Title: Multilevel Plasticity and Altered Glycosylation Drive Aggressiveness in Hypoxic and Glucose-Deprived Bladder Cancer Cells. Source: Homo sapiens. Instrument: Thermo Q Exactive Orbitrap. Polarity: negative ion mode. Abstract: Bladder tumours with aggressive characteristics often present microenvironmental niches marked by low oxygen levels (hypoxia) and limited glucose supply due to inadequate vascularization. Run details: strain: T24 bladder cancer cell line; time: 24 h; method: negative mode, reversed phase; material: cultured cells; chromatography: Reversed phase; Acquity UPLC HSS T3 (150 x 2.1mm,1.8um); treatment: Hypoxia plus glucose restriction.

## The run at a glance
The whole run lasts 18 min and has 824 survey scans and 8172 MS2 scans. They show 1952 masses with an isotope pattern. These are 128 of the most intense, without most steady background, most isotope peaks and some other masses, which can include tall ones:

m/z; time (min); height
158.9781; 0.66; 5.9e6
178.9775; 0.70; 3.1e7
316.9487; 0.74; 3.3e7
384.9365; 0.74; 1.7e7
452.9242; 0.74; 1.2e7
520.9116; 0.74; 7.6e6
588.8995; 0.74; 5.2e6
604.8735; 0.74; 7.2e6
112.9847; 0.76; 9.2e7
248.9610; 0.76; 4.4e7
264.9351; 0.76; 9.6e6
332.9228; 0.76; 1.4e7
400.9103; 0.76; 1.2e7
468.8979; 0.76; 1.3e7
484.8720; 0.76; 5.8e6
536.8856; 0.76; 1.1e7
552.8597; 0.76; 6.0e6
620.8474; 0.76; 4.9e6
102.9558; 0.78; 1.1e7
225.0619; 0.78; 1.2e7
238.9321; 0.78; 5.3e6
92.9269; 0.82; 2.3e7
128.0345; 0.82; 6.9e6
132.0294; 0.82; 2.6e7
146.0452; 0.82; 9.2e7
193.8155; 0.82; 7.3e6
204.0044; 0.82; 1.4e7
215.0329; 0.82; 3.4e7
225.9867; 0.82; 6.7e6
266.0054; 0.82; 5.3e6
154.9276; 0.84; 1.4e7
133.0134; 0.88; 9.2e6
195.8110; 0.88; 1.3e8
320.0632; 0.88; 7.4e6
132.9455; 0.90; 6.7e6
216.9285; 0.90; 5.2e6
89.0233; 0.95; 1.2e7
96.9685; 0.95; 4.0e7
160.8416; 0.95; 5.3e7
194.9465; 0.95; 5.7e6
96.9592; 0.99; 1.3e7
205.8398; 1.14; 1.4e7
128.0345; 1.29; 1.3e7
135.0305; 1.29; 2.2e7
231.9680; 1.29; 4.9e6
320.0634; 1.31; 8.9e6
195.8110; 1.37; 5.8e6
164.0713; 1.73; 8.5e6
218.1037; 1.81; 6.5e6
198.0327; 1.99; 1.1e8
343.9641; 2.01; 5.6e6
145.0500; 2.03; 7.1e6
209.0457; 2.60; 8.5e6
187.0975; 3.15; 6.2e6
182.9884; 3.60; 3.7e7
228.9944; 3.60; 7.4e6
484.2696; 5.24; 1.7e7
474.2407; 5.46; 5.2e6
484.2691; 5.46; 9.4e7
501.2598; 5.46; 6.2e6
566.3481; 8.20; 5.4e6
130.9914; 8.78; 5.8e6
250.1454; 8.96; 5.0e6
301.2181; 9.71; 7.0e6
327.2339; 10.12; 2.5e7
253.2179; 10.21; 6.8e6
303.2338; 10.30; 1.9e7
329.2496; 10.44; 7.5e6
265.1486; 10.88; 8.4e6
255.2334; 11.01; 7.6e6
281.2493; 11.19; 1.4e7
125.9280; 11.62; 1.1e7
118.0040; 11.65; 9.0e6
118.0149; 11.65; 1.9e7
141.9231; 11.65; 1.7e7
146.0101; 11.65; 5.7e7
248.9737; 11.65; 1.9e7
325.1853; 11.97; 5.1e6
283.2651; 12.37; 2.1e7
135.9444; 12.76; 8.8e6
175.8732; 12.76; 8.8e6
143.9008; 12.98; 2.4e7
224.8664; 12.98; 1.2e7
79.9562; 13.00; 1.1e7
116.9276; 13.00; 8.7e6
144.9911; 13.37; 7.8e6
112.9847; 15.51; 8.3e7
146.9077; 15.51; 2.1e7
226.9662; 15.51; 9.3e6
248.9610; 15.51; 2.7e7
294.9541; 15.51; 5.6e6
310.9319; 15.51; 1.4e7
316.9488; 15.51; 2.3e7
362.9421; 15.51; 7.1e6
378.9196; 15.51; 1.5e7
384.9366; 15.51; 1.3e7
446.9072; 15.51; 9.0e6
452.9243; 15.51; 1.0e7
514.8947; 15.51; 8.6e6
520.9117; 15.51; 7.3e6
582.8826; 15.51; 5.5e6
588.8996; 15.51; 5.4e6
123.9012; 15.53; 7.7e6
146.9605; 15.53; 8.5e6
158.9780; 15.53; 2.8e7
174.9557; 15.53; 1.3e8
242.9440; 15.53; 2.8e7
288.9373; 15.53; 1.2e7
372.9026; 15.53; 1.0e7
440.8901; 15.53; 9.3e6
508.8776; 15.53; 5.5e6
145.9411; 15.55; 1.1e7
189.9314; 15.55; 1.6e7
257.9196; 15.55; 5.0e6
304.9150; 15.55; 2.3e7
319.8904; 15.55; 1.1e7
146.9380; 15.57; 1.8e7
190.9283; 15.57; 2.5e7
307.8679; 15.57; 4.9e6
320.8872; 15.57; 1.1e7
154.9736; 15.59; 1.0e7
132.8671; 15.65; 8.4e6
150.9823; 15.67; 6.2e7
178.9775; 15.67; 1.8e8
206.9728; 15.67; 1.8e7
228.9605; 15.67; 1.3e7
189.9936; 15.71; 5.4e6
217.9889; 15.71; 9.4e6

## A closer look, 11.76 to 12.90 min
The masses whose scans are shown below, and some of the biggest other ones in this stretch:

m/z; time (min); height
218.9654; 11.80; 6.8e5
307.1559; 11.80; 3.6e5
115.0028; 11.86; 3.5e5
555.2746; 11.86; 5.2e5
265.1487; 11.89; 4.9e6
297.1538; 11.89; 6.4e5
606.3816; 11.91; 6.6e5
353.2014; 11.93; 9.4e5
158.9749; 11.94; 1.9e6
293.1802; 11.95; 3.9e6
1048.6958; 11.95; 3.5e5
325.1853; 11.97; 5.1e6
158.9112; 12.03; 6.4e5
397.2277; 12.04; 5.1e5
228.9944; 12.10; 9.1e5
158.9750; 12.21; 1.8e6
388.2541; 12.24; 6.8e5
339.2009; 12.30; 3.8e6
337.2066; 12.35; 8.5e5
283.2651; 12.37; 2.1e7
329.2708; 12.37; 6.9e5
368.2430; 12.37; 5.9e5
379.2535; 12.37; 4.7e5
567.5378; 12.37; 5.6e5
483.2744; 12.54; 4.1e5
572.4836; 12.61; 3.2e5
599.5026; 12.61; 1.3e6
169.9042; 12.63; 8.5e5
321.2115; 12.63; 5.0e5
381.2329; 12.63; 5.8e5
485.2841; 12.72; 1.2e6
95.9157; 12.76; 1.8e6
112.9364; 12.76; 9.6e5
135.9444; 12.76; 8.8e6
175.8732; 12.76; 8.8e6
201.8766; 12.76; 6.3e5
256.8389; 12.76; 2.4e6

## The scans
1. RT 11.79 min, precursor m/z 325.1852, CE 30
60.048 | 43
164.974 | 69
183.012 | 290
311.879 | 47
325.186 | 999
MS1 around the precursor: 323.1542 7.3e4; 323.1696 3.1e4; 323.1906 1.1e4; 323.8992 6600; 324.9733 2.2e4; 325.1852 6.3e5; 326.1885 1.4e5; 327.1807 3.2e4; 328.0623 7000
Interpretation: Best ion formula, uncertain: C18H29O3S-.
Peaks: m/z 325.186 C18H29O3S- precursor; m/z 183.012 C8H7O3S-

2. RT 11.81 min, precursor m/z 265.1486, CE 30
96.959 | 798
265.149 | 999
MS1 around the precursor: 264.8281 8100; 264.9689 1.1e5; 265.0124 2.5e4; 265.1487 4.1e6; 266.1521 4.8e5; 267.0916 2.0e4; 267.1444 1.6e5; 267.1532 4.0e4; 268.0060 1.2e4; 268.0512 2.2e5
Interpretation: Composition C12H25O4S-; not identified further. A better scan would help confirm this.

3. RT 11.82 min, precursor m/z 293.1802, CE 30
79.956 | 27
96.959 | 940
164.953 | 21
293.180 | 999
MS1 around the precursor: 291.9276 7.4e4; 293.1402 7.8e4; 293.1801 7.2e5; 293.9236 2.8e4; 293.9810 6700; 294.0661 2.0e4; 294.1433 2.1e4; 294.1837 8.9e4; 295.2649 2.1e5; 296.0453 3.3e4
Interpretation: Best ion formula, uncertain: C14H29O4S-.

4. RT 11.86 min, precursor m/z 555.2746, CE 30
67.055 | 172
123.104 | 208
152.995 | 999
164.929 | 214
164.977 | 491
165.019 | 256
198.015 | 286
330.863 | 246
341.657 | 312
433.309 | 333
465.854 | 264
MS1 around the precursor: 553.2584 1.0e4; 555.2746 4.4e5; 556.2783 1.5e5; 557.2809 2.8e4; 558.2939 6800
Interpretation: Tentative formulas, best first: C27H43N2O8S- 0.13.

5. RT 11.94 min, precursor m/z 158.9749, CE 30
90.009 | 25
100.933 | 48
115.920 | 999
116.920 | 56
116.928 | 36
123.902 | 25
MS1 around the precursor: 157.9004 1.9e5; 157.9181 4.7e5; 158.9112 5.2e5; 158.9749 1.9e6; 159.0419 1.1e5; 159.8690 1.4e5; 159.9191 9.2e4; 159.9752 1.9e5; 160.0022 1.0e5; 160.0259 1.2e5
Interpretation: Likely inorganic or metal-containing ion.

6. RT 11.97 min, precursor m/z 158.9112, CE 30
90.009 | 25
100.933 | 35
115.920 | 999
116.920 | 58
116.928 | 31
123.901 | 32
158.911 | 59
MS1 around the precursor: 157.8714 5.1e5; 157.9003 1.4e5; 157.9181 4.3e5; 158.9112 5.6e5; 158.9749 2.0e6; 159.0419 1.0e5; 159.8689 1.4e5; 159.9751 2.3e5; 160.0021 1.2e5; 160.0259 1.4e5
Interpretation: Likely inorganic or metal-containing ion. The spectrum may be mixed.

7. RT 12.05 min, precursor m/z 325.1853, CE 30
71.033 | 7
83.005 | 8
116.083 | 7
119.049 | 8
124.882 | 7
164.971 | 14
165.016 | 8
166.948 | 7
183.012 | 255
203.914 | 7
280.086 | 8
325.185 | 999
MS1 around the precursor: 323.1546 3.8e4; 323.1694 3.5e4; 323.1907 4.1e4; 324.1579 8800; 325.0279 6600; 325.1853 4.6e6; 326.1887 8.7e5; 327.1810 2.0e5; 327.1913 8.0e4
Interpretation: Ion C18H29O3S-, likely [M-H]- of C18H30O3S; structure open. Likely class: Benzene and substituted derivatives. A better scan would help confirm this.
Peaks: m/z 325.185 C18H29O3S- precursor; m/z 183.012 C8H7O3S-
Structure candidates for C18H30O3S [M-H]-, most likely first: 4-dodecan-3-ylbenzenesulfonic acid, CCCCCCCCCC(CC)c1ccc(S(=O)(=O)O)cc1 (16%); 4-dodecan-6-ylbenzenesulfonic acid, CCCCCCC(CCCCC)c1ccc(S(=O)(=O)O)cc1 (11%); 4-dodecan-2-ylbenzenesulfonic acid, CCCCCCCCCCC(C)c1ccc(S(=O)(=O)O)cc1 (6%); Dodecylbenzenesulfonic acid, CCCCCCCCCCCCc1ccc(S(=O)(=O)O)cc1 (5%); not listed (62%)

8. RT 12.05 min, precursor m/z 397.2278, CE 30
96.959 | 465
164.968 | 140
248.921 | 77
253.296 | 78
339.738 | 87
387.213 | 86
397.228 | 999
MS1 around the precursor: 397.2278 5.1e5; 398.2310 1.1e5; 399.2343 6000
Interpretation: Best ion formula, uncertain: C18H37O7S-. A better scan would help confirm this.

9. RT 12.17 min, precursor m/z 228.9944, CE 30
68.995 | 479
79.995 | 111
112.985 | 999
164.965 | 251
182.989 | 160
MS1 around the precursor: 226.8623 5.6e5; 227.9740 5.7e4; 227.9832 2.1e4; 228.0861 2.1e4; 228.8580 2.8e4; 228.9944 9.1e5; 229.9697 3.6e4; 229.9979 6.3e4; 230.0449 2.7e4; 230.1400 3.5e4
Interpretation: Composition C4H3F6O4-; not identified further.

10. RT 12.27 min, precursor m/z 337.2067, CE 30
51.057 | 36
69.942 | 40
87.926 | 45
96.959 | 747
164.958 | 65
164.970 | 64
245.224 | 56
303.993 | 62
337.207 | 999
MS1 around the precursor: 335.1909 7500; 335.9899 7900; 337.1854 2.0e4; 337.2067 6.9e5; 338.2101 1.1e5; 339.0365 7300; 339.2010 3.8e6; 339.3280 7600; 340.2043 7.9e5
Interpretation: Composition C16H33O5S-; not identified further. A better scan would help confirm this.

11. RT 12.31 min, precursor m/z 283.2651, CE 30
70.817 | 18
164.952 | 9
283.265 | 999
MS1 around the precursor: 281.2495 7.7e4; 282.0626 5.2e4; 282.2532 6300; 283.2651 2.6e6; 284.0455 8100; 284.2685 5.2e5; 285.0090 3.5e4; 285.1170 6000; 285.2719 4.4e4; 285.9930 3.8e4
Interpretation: Best ion formula, uncertain: C18H35O2-. A better scan would help confirm this.

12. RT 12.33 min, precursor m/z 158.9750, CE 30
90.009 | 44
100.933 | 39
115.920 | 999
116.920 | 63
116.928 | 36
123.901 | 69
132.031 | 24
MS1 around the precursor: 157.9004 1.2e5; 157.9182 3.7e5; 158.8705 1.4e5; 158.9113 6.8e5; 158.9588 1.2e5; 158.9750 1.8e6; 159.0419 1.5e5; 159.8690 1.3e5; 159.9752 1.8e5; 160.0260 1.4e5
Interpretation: Likely inorganic or metal-containing ion.

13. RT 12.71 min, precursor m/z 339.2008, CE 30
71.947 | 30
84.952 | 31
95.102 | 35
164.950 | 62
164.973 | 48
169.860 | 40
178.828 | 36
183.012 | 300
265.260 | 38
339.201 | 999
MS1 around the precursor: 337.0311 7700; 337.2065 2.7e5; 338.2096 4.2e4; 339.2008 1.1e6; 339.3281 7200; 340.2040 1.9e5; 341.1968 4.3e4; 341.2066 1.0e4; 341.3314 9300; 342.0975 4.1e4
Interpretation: Composition C19H31O3S-; not identified further. A better scan would help confirm this.

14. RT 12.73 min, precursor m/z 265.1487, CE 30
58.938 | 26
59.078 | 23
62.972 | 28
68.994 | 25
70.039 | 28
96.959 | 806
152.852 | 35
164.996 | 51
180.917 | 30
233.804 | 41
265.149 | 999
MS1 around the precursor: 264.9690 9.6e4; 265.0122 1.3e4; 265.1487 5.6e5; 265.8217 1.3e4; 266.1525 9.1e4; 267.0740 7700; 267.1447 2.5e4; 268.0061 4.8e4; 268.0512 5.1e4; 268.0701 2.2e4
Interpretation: Composition C12H25O4S-; not identified further. A better scan would help confirm this.

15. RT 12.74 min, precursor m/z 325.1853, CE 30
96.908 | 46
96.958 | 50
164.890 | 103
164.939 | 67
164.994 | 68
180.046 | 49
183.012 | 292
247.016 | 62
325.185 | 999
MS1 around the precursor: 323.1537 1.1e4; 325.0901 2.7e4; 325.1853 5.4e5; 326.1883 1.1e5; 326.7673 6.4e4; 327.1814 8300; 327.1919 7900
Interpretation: Best ion formula, uncertain: C18H29O3S-. A better scan would help confirm this.

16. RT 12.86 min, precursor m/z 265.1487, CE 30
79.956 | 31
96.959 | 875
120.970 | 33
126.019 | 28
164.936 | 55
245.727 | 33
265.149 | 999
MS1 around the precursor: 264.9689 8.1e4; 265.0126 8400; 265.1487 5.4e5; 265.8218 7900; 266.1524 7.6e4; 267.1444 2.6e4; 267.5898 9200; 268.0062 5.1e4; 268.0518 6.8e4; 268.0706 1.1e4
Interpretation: Composition C12H25O4S-; not identified further. A better scan would help confirm this.

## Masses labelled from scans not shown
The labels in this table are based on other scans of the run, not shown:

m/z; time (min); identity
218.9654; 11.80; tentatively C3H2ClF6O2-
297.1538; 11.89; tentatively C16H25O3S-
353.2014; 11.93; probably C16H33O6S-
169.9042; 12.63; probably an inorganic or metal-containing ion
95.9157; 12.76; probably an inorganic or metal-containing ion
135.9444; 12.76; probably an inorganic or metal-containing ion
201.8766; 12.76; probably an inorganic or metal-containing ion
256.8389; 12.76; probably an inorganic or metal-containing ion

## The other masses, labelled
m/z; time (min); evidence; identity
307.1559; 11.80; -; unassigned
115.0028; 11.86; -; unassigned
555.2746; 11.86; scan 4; unassigned
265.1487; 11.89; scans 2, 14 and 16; probably C12H25O4S-
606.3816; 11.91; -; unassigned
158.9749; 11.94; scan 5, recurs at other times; probably an inorganic or metal-containing ion (perhaps background, or a peak's tail)
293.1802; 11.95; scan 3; tentatively C14H29O4S-
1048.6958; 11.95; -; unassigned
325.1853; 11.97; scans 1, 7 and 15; probably C18H30O3S [M-H]-
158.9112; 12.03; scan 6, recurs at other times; probably an inorganic or metal-containing ion (perhaps background, or a peak's tail)
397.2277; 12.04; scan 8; tentatively C18H37O7S-
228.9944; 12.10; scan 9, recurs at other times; probably C4H3F6O4- (perhaps background, or a peak's tail)
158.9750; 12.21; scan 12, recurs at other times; probably an inorganic or metal-containing ion (perhaps background, or a peak's tail)
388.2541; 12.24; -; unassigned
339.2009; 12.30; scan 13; probably C19H31O3S-
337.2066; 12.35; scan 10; probably C16H33O5S-
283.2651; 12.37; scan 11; tentatively C18H35O2-
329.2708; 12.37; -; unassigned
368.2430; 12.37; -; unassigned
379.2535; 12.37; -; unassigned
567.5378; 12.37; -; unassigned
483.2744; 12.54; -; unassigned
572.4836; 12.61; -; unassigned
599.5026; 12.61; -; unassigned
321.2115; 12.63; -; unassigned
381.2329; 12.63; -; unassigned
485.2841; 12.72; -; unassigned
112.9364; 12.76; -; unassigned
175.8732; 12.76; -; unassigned